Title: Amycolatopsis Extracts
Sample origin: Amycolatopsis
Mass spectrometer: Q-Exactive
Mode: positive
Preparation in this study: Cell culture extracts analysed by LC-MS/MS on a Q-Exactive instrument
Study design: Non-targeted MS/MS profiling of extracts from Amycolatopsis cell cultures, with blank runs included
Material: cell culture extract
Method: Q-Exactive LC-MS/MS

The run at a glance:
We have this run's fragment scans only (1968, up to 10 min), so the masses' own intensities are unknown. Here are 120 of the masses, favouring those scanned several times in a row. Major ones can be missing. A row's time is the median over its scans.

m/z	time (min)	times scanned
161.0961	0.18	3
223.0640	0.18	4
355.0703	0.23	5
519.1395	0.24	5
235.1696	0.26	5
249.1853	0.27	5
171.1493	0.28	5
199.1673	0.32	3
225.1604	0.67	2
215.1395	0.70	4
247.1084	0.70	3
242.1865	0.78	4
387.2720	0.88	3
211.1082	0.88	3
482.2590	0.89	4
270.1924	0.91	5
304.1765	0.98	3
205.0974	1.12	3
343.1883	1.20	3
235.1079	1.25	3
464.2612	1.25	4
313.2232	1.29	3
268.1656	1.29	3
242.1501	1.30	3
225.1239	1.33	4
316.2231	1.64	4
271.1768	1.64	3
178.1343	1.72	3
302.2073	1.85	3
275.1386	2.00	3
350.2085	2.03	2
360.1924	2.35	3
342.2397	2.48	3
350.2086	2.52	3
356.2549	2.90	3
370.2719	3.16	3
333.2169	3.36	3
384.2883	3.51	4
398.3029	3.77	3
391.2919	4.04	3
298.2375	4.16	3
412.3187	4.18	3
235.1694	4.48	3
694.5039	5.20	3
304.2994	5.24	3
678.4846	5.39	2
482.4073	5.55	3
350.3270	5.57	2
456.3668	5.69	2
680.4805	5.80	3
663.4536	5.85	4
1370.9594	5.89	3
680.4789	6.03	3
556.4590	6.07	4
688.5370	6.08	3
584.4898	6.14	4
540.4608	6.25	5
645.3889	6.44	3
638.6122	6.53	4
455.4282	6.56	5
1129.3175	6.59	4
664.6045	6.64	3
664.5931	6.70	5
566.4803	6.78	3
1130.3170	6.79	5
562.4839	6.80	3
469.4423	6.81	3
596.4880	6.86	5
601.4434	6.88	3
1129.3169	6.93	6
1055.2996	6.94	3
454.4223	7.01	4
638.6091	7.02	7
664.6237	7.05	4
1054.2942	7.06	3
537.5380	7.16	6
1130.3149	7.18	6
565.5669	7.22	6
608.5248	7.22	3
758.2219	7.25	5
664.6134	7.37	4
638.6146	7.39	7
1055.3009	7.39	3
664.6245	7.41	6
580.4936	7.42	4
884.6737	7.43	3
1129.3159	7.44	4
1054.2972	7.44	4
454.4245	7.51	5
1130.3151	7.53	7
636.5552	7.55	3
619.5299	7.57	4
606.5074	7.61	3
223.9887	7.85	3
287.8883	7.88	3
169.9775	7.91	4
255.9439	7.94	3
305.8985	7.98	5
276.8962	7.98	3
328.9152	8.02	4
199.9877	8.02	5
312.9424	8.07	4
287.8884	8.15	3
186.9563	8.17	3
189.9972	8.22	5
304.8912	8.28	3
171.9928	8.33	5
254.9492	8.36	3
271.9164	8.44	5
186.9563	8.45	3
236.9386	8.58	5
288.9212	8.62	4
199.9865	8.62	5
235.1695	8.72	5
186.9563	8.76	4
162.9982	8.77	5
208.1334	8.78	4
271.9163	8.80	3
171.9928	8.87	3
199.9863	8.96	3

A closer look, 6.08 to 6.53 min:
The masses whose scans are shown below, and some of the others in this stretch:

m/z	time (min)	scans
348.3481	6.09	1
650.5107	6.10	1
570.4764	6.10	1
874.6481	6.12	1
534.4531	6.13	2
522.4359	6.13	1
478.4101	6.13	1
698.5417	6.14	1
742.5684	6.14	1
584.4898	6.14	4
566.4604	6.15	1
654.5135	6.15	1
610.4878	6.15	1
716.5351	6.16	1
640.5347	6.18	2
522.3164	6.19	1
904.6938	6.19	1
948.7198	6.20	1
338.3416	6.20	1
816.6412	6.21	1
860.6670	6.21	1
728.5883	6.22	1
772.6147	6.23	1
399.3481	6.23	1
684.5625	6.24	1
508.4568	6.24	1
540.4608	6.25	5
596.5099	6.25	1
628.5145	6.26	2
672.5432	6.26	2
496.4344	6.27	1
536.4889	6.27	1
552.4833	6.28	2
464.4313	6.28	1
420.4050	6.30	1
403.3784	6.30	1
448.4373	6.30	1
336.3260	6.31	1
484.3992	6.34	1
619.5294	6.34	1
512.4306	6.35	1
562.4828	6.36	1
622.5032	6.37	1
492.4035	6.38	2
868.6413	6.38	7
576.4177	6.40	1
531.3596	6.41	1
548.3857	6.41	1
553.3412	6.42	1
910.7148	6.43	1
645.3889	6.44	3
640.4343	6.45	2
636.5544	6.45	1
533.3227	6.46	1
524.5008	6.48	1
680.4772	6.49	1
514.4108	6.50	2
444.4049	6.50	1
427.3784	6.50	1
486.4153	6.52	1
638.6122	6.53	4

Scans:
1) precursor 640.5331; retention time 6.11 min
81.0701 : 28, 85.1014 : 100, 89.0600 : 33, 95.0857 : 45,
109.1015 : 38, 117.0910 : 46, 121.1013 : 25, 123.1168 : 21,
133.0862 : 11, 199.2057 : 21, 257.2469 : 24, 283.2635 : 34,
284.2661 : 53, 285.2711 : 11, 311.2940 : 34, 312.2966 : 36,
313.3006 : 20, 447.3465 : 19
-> Ion C34H74NO9+, likely [M+NH4]+ of C34H70O9; structure open. Confidence 0.78. Likely class: Organooxygen compounds.
Assigned peaks: 81.0701 C6H9+; 85.1014 C6H13+; 95.0857 C7H11+; 109.1015 C8H13+; 117.0910 C6H13O2+; 121.1013 C9H13+; 123.1168 C9H15+; 199.2057 C13H27O+; 257.2469 C16H33O2+; 283.2635 C18H35O2+; 311.2940 C20H39O2+
Possible structures for C34H70O9 [M+NH4]+ (probability): CCCCCCCCCCOCC(C)OCC(C)OCC(C)OCC(C)OCC(C)OCC(C)OCC(C)OCC(C)O (in silico): 0.15; CCCCCCCCCCCCOCC(C)OCC(C)OCC(C)OCC(C)OCC(C)OCC(C)OCCOCCO: 0.04; none of these: 0.81

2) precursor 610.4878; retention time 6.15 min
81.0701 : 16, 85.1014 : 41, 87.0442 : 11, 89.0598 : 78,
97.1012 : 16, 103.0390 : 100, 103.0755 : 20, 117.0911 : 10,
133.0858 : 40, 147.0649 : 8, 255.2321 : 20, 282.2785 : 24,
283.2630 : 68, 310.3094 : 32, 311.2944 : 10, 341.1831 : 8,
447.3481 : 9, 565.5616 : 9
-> Composition C32H68NO9+; not identified further. Confidence 0.93.
Assigned peaks: 81.0701 C6H9+; 85.1014 C6H13+; 87.0442 C4H7O2+; 97.1012 C7H13+; 103.0390 C4H7O3+; 103.0755 C5H11O2+; 117.0911 C6H13O2+; 147.0649 C6H11O4+; 255.2321 C16H31O2+; 282.2785 C18H36NO+; 283.2630 C18H35O2+; 310.3094 C20H40NO+; 311.2944 C20H39O2+

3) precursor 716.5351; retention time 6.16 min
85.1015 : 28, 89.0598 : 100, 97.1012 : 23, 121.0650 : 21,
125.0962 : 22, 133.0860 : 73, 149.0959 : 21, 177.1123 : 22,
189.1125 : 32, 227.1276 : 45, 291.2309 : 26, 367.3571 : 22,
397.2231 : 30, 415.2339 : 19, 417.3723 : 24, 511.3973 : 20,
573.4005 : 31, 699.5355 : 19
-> Fragments with one fitting formula: 133.0860 C6H13O3+, 125.0962 C8H13O+, 121.0650 C8H9O+, 97.1012 C7H13+, 89.0598 C4H9O2+, 85.1015 C6H13+.

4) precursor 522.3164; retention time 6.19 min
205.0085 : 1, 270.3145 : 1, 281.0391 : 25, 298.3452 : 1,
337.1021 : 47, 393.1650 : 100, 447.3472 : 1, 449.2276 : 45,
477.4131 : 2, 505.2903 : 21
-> Candidate ion formulas, none certain: C39H40N+ 0.60; C27H44N3O7+ 0.32. Under C39H40N+: fragment formulas: 505.2903 C39H37+, 449.2276 C35H29+, 393.1650 C31H21+. Neutral losses: NH3 to 505.2903.

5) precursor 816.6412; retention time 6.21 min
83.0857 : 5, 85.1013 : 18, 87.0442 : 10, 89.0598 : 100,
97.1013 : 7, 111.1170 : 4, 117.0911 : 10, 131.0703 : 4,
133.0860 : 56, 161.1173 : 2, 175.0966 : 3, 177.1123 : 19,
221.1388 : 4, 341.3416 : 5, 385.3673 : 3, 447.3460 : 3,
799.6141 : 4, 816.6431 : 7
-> Ion C42H90NO13+, likely [M+NH4]+ of C42H86O13; structure open. Confidence 0.97. Likely class: Organooxygen compounds.
Assigned peaks: 83.0857 C6H11+; 85.1013 C6H13+; 87.0442 C4H7O2+; 89.0598 C4H9O2+; 97.1013 C7H13+; 117.0911 C6H13O2+; 133.0860 C6H13O3+; 177.1123 C8H17O4+; 341.3416 C22H45O2+; 816.6431 C42H90NO13+ (precursor)

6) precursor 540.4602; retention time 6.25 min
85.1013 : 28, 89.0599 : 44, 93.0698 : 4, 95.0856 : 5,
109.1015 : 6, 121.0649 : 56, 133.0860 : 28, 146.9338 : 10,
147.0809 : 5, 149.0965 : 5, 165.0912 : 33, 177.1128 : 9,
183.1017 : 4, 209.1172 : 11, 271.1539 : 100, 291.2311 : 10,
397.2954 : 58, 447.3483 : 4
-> Ion C32H62NO5+, likely [M+NH4]+ of C32H58O5; structure open. Confidence 0.92.
Assigned peaks: 85.1013 C6H13+; 93.0698 C7H9+; 95.0856 C7H11+; 109.1015 C8H13+; 121.0649 C8H9O+; 147.0809 C10H11O+; 149.0965 C10H13O+; 165.0912 C10H13O2+; 209.1172 C12H17O3+; 271.1539 C14H23O5+; 291.2311 C19H31O2+; 397.2954 C23H41O5+

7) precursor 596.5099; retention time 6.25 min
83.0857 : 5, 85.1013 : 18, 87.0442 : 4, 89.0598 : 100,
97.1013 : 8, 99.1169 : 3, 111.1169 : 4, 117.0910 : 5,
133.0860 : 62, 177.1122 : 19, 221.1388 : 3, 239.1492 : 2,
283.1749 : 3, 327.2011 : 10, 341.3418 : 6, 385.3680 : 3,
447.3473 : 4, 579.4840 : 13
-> Ion C32H70NO8+, likely [M+NH4]+ of C32H66O8; structure open. Confidence 0.96. Likely class: Organooxygen compounds.
Assigned peaks: 83.0857 C6H11+; 85.1013 C6H13+; 97.1013 C7H13+; 111.1169 C8H15+; 117.0910 C6H13O2+; 327.2011 C14H31O8+; 579.4840 C32H67O8+ loss of NH3
Possible structures for C32H66O8 [M+NH4]+ (probability): CCCCCCCCCCCCCCCCCCOCCOCCOCCOCCOCCOCCOCCO: 0.51; none of these: 0.49

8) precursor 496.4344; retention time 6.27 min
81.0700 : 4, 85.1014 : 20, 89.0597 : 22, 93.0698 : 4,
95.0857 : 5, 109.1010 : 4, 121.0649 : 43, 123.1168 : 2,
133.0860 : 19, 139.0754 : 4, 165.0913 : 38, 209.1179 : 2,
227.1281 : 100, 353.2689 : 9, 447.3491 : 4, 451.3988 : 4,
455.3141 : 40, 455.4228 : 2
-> Fragments with one fitting formula: 133.0860 C6H13O3+, 121.0649 C8H9O+, 95.0857 C7H11+, 89.0597 C4H9O2+, 85.1014 C6H13+.

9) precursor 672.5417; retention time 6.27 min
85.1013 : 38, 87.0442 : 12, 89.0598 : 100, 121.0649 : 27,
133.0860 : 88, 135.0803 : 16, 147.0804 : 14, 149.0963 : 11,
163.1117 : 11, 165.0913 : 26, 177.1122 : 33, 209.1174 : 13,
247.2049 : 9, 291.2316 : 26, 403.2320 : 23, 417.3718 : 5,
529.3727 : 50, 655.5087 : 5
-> Tentatively CCCCCCCCCCCCCCCCCCc1ccc(OCCOCCOCCOCCOCCOCCOCCO)cc1 or a related isomer (C38H70O8, [M+NH4]+). Confidence 0.52.
Assigned peaks: 85.1013 C6H13+; 87.0442 C4H7O2+; 121.0649 C8H9O+; 135.0803 C9H11O+; 147.0804 C10H11O+; 149.0963 C10H13O+; 163.1117 C11H15O+; 165.0913 C10H13O2+; 209.1174 C12H17O3+; 247.2049 C17H27O+; 291.2316 C19H31O2+; 403.2320 C20H35O8+; 529.3727 C29H53O8+
Possible structures for C38H70O8 [M+NH4]+ (probability): CCCCCCCCCCCCCCCCCCc1ccc(OCCOCCOCCOCCOCCOCCOCCO)cc1: 0.23; CCCCCCCCCOCCOCCOCCOCCOCCOCCOCCOc1ccc(CCCCCCCCC)cc1 (in silico): 0.03; none of these: 0.74

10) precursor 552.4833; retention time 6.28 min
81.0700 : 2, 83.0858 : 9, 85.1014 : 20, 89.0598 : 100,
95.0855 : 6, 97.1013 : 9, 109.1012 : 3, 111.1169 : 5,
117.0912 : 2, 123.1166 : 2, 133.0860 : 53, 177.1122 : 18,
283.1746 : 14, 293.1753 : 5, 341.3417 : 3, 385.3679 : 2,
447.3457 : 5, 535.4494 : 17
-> Tentatively CCCCCCCCCCCCCCCCCCOCCOCCOCCOCCOCCOCCO or a related isomer (C30H62O7, [M+NH4]+). Confidence 0.64. Likely class: Organooxygen compounds.
Assigned peaks: 83.0858 C6H11+; 85.1014 C6H13+; 95.0855 C7H11+; 97.1013 C7H13+; 111.1169 C8H15+; 283.1746 C12H27O7+

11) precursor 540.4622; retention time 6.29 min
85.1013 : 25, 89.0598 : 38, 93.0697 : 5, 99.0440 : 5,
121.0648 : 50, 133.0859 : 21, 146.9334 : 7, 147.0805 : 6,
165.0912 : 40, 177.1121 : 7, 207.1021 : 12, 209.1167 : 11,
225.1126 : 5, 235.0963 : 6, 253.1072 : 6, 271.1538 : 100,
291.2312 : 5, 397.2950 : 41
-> Ion C32H62NO5+, likely [M+NH4]+ of C32H58O5; structure open. Confidence 0.97.
Assigned peaks: 85.1013 C6H13+; 93.0697 C7H9+; 99.0440 C5H7O2+; 121.0648 C8H9O+; 147.0805 C10H11O+; 165.0912 C10H13O2+; 207.1021 C12H15O3+; 209.1167 C12H17O3+; 225.1126 C12H17O4+; 271.1538 C14H23O5+; 291.2312 C19H31O2+; 397.2950 C23H41O5+

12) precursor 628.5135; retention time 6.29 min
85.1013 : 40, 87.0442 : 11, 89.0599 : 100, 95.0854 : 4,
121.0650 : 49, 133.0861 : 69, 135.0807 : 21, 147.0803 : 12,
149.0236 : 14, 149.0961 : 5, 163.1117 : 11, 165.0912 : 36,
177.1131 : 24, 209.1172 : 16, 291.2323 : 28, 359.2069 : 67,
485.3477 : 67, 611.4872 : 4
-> Tentatively CCCCCCCCCCCCCCCCCCc1ccc(OCCOCCOCCOCCOCCOCCO)cc1 or a related isomer (C36H66O7, [M+NH4]+). Confidence 0.51.
Assigned peaks: 85.1013 C6H13+; 87.0442 C4H7O2+; 95.0854 C7H11+; 121.0650 C8H9O+; 135.0807 C9H11O+; 147.0803 C10H11O+; 149.0236 C8H5O3+; 149.0961 C10H13O+; 163.1117 C11H15O+; 165.0912 C10H13O2+; 209.1172 C12H17O3+; 291.2323 C19H31O2+; 359.2069 C18H31O7+; 485.3477 C27H49O7+; 611.4872 C36H67O7+ loss of NH3
Possible structures for C36H66O7 [M+NH4]+ (probability): CCCCCCCCCCCCCCCCCCc1ccc(OCCOCCOCCOCCOCCOCCO)cc1: 0.32; none of these: 0.68

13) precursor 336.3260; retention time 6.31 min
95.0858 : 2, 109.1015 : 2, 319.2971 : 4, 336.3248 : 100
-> Tentative composition C22H42NO+. Confidence 0.52.
Assigned peaks: 95.0858 C7H11+; 109.1015 C8H13+; 336.3248 C22H42NO+ (precursor)

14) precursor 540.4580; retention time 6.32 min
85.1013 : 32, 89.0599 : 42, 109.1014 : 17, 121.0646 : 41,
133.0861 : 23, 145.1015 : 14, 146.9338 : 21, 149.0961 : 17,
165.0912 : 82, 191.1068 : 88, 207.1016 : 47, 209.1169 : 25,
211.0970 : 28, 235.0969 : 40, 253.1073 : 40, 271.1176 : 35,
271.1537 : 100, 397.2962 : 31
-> Fragments with one fitting formula: 149.0961 C10H13O+, 145.1015 C11H13+, 133.0861 C6H13O3+, 109.1014 C8H13+, 89.0599 C4H9O2+, 85.1013 C6H13+.

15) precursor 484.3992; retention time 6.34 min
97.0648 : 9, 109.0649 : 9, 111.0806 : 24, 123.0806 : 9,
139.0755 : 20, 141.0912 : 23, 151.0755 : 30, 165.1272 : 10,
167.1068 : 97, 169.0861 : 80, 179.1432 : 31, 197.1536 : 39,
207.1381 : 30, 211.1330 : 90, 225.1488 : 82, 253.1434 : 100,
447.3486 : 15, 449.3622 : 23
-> Candidate ion formulas, none certain: C28H54NO5+ 0.84. Under C28H54NO5+: fragments: 449.3622 C28H49O4+, 253.1434 C14H21O4+, 225.1488 C13H21O3+, 211.1330 C12H19O3+, 207.1381 C13H19O2+, 197.1536 C12H21O2+, 179.1432 C12H19O+, 169.0861 C9H13O3+, 167.1068 C10H15O2+, 165.1272 C11H17O+, 151.0755 C9H11O2+, 141.0912 C8H13O2+, 139.0755 C8H11O2+, 123.0806 C8H11O+, 111.0806 C7H11O+, 109.0649 C7H9O+, 97.0648 C6H9O+. Neutral losses: H2O + NH3 to 449.3622.

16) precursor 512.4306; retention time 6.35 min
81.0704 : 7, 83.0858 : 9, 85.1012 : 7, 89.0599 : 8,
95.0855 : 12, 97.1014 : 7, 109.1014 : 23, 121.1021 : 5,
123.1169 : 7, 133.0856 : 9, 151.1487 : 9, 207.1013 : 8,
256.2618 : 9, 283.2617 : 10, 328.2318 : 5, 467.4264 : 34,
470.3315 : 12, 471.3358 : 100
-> Fragments with one fitting formula: 151.1487 C11H19+, 123.1169 C9H15+, 109.1014 C8H13+, 97.1014 C7H13+, 95.0855 C7H11+, 89.0599 C4H9O2+, 85.1012 C6H13+, 83.0858 C6H11+, 81.0704 C6H9+.

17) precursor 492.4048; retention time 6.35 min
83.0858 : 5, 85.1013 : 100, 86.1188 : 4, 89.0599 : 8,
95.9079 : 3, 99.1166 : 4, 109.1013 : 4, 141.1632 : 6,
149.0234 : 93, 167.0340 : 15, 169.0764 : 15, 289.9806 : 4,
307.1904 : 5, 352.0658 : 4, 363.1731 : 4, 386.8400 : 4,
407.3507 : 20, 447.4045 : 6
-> Ion C30H54NO4+, likely [M+NH4]+ of C30H50O4; structure open. Confidence 0.92. Likely class: Benzene and substituted derivatives.
Assigned peaks: 83.0858 C6H11+; 85.1013 C6H13+; 99.1166 C7H15+; 141.1632 C10H21+; 149.0234 C8H5O3+; 167.0340 C8H7O4+; 307.1904 C18H27O4+; 407.3507 C26H47O3+ loss of C4H7NO
Possible structures for C30H50O4 [M+NH4]+ (probability): Diundecyl phthalate, CCCCCCCCCCCOC(=O)c1ccccc1C(=O)OCCCCCCCCCCC: 0.04; bis(9-methyldecyl) benzene-1,4-dicarboxylate, CC(C)CCCCCCCCOC(=O)c1ccc(C(=O)OCCCCCCCCC(C)C)cc1: 0.03; CCCCCCCCCCCCOC(=O)c1ccc(C(=O)OCCCCCCCCCC)cc1 (in silico): 0.03; none of these: 0.90

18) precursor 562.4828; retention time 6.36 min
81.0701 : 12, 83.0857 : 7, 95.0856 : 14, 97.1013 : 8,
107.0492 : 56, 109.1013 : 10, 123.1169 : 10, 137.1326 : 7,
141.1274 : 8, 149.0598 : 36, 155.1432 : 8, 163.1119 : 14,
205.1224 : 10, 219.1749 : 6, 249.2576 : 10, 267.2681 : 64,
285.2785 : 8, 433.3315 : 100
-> Ion C35H64NO4+, likely [M+NH4]+ of C35H60O4; structure open. Confidence 0.99.
Assigned peaks: 81.0701 C6H9+; 83.0857 C6H11+; 95.0856 C7H11+; 97.1013 C7H13+; 107.0492 C7H7O+; 109.1013 C8H13+; 123.1169 C9H15+; 137.1326 C10H17+; 141.1274 C9H17O+; 149.0598 C9H9O2+; 155.1432 C10H19O+; 163.1119 C11H15O+; 205.1224 C13H17O2+; 219.1749 C15H23O+; 249.2576 C18H33+; 267.2681 C18H35O+; 285.2785 C18H37O2+; 433.3315 C27H45O4+
Possible structures for C35H60O4 [M+NH4]+ (probability): 3-(3,5-ditert-butyl-4-hydroxyphenyl)propanoyl octadecanoate, CCCCCCCCCCCCCCCCCC(=O)OC(=O)CCc1cc(C(C)(C)C)c(O)c(C(C)(C)C)c1: 0.10; none of these: 0.90

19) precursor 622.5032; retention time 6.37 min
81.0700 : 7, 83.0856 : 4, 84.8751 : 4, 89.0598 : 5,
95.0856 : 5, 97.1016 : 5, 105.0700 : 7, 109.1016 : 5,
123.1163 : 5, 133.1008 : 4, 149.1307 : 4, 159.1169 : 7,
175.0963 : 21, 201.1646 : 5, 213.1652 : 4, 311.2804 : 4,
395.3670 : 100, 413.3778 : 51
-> Fragments with one fitting formula: 159.1169 C12H15+, 105.0700 C8H9+, 81.0700 C6H9+.

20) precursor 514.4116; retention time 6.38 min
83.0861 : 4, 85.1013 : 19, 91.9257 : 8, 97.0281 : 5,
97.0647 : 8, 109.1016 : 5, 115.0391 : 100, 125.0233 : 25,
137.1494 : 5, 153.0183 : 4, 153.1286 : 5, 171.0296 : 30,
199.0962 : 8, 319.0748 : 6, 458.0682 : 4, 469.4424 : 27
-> Ion C29H56NO6+, likely [M+NH4]+ of C29H52O6; structure open. Confidence 0.75.
Assigned peaks: 83.0861 C6H11+; 85.1013 C6H13+; 97.0281 C5H5O2+; 97.0647 C6H9O+; 109.1016 C8H13+; 115.0391 C5H7O3+; 125.0233 C6H5O3+; 153.0183 C7H5O4+; 171.0296 C7H7O5+; 199.0962 C10H15O4+

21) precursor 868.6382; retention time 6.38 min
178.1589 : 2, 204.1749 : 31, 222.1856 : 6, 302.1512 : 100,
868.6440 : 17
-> Tentative composition C43H91NNaO14+. This ion alone may not settle the call. Confidence 0.57.
Assigned peaks: 204.1749 C14H22N+; 222.1856 C14H24NO+; 868.6440 C43H91NNaO14+ (precursor)

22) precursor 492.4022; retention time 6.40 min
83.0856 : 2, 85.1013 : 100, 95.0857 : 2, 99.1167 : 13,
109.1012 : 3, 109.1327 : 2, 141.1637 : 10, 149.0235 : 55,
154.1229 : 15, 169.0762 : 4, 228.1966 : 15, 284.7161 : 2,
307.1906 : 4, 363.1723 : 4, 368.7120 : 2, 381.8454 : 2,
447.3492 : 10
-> Ion C30H54NO4+, likely [M+NH4]+ of C30H50O4; structure open. Confidence 0.91. Likely class: Benzene and substituted derivatives.
Assigned peaks: 85.1013 C6H13+; 99.1167 C7H15+; 141.1637 C10H21+; 149.0235 C8H5O3+; 154.1229 C9H16NO+; 228.1966 C13H26NO2+; 447.3492 C28H47O4+ loss of C2H7N
Possible structures for C30H50O4 [M+NH4]+ (probability): Diundecyl phthalate, CCCCCCCCCCCOC(=O)c1ccccc1C(=O)OCCCCCCCCCCC: 0.04; bis(9-methyldecyl) benzene-1,4-dicarboxylate, CC(C)CCCCCCCCOC(=O)c1ccc(C(=O)OCCCCCCCCC(C)C)cc1: 0.03; CCCCCCCCCCCCOC(=O)c1ccc(C(=O)OCCCCCCCCCC)cc1 (in silico): 0.03; none of these: 0.90

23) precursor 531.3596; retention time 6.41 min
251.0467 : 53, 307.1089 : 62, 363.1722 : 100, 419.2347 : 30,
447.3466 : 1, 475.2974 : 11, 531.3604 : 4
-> Ion C32H52O4P+, likely [M+H]+ of C32H51O4P; structure open. Confidence 0.97. Likely class: Organic phosphoric acids and derivatives.
Assigned peaks: 251.0467 C12H12O4P+; 307.1089 C16H20O4P+; 363.1722 C20H28O4P+; 419.2347 C24H36O4P+; 475.2974 C28H44O4P+ loss of C4H8; 531.3604 C32H52O4P+ (precursor)
Possible structures for C32H51O4P [M+H]+ (probability): CCCCOP(=O)(Oc1ccc(C(C)(C)C)cc1C(C)(C)C)Oc1ccc(C(C)(C)C)cc1C(C)(C)C (in silico): 0.16; none of these: 0.84

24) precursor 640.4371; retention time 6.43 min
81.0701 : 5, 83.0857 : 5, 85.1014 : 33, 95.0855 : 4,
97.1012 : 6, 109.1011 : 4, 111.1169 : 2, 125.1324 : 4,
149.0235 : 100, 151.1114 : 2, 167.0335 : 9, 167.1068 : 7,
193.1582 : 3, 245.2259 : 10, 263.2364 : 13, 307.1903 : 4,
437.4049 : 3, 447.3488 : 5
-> Candidate ion formulas, none certain: C42H58NO4+ 0.45. Fragments with one fitting formula: 97.1012 C7H13+, 85.1014 C6H13+, 83.0857 C6H11+.

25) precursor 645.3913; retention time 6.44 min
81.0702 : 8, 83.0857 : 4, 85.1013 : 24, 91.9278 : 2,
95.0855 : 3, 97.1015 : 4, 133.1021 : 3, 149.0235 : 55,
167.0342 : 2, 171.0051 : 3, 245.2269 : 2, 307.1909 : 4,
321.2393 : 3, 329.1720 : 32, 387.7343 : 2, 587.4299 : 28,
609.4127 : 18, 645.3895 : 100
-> Neutral losses: HCl to 609.4127. Fragments with one fitting formula: 97.1015 C7H13+, 85.1013 C6H13+, 83.0857 C6H11+, 81.0702 C6H9+.

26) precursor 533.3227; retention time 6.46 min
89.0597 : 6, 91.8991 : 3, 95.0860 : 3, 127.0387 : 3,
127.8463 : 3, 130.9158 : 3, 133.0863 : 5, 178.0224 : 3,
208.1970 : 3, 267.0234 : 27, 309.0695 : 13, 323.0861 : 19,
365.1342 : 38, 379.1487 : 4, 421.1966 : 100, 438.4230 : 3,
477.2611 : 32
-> Neutral losses: C4H8 to 477.2611. Fragments with one fitting formula: 89.0597 C4H9O2+.

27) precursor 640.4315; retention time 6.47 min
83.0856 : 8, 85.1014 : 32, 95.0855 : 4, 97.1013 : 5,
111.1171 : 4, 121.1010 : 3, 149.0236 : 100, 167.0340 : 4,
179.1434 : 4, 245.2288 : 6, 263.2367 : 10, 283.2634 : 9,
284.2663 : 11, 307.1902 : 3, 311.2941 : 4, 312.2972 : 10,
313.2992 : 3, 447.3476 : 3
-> Fragments with one fitting formula: 85.1014 C6H13+, 83.0856 C6H11+.

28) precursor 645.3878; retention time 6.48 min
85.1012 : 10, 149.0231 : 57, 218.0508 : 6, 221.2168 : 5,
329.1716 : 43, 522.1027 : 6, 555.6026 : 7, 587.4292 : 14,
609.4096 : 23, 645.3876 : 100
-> Neutral losses: HCl to 609.4096. Fragments with one fitting formula: 85.1012 C6H13+.

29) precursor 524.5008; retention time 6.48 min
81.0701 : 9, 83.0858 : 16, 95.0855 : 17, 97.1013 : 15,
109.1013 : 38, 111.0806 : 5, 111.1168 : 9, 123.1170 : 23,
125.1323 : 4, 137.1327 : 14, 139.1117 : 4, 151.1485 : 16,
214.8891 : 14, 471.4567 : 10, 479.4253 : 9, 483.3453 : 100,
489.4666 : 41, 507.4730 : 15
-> Neutral losses: NH3 to 507.4730. Fragments with one fitting formula: 151.1485 C11H19+, 137.1327 C10H17+, 123.1170 C9H15+, 111.1168 C8H15+, 109.1013 C8H13+, 97.1013 C7H13+, 95.0855 C7H11+, 83.0858 C6H11+, 81.0701 C6H9+.

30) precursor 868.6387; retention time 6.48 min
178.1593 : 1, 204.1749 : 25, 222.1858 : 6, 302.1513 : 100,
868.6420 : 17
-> Tentative composition C43H91NNaO14+. This ion alone may not settle the call. Confidence 0.62.
Assigned peaks: 204.1749 C14H22N+; 222.1858 C14H24NO+; 868.6420 C43H91NNaO14+ (precursor)

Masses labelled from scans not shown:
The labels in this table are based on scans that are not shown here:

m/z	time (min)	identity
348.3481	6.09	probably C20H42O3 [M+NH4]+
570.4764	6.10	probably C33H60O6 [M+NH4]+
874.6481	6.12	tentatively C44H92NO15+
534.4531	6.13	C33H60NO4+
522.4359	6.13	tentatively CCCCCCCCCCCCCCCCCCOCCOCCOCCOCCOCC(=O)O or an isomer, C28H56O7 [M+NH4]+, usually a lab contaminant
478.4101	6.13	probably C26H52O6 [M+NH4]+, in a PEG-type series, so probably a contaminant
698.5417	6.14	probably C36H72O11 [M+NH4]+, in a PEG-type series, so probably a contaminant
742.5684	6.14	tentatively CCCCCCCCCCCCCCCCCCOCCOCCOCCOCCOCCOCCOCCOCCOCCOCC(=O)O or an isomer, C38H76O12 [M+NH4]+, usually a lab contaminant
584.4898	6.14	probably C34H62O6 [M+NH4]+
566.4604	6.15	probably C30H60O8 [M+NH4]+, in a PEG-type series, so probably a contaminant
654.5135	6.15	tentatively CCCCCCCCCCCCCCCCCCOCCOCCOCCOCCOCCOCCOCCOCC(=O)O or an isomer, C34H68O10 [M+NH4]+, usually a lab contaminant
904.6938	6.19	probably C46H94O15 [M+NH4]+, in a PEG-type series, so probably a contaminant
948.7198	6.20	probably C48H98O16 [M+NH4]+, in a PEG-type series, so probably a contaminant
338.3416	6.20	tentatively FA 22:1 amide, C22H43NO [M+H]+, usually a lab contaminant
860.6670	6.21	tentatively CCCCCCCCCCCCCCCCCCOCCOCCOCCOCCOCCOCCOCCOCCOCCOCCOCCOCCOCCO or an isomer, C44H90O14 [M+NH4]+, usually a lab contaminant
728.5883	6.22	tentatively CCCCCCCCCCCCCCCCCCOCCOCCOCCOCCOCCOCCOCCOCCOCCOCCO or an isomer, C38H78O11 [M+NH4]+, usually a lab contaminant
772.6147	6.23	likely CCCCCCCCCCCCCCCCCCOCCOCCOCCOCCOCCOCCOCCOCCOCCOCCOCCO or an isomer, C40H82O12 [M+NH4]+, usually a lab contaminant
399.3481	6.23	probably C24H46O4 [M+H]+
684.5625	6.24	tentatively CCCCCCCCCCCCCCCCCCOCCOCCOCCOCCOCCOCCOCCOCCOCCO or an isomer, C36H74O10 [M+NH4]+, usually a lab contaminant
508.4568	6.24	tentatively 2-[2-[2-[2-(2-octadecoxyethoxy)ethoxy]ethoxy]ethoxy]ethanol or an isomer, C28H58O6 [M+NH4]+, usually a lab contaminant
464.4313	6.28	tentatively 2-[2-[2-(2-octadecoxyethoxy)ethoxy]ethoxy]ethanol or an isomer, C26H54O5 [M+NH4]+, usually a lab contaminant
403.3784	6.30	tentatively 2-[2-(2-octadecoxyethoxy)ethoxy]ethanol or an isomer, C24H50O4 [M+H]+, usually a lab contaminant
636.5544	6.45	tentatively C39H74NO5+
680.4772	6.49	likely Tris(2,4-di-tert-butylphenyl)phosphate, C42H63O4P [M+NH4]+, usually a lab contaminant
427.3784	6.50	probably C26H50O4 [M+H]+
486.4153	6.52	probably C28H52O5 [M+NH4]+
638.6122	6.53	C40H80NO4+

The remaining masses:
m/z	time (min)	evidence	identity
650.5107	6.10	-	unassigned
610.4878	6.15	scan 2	C32H68NO9+, in a PEG-type series, so probably a contaminant
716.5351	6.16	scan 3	unassigned
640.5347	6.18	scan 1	probably C34H70O9 [M+NH4]+, in a PEG-type series, so probably a contaminant
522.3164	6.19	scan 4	unassigned
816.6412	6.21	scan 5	probably C42H86O13 [M+NH4]+, in a PEG-type series, so probably a contaminant
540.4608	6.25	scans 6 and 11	probably C32H58O5 [M+NH4]+
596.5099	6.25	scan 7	probably C32H66O8 [M+NH4]+, in a PEG-type series, so probably a contaminant
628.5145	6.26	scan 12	tentatively CCCCCCCCCCCCCCCCCCc1ccc(OCCOCCOCCOCCOCCOCCO)cc1 or an isomer, C36H66O7 [M+NH4]+, usually a lab contaminant
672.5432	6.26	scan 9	tentatively CCCCCCCCCCCCCCCCCCc1ccc(OCCOCCOCCOCCOCCOCCOCCO)cc1 or an isomer, C38H70O8 [M+NH4]+, usually a lab contaminant
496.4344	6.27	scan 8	unassigned
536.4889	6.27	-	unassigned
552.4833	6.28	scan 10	tentatively CCCCCCCCCCCCCCCCCCOCCOCCOCCOCCOCCOCCO or an isomer, C30H62O7 [M+NH4]+, usually a lab contaminant
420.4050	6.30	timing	probably [M+NH4]+ of the molecule that gives 403.3784 (tentatively 2-[2-(2-octadecoxyethoxy)ethoxy]ethanol or an isomer), usually a lab contaminant
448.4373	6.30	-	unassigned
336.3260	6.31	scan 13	tentatively C22H42NO+
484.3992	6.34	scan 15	unassigned
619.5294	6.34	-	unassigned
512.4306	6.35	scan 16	unassigned
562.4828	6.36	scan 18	probably C35H60O4 [M+NH4]+
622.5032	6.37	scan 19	unassigned
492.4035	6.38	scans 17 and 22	probably C30H50O4 [M+NH4]+
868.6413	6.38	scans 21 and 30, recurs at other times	tentatively C43H91NNaO14+ (perhaps background, or a peak's tail)
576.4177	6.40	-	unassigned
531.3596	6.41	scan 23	probably C32H51O4P [M+H]+
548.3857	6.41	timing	probably [M+NH4]+ of the molecule that gives 531.3596 (C32H51O4P)
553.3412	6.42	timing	probably [M+Na]+ of the molecule that gives 531.3596 (C32H51O4P)
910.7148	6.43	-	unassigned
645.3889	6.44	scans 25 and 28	unassigned
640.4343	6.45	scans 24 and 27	unassigned
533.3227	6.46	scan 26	unassigned
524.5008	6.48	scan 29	unassigned
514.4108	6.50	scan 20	probably C29H52O6 [M+NH4]+
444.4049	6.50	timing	probably [M+NH4]+ of the molecule that gives 427.3784 (C26H50O4)

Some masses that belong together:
- At 6.30 min, 2 masses probably come from one molecule, tentatively 2-[2-(2-octadecoxyethoxy)ethoxy]ethanol or an isomer (C24H50O4), usually a lab contaminant: 403.3784 [M+H]+ and 420.4050 [M+NH4]+.
- At 6.41 min, 3 masses probably come from one molecule, C32H51O4P: 531.3596 [M+H]+, 553.3412 [M+Na]+ and 548.3857 [M+NH4]+.
- At 6.50 min, 2 masses probably come from one molecule, C26H50O4: 427.3784 [M+H]+ and 444.4049 [M+NH4]+.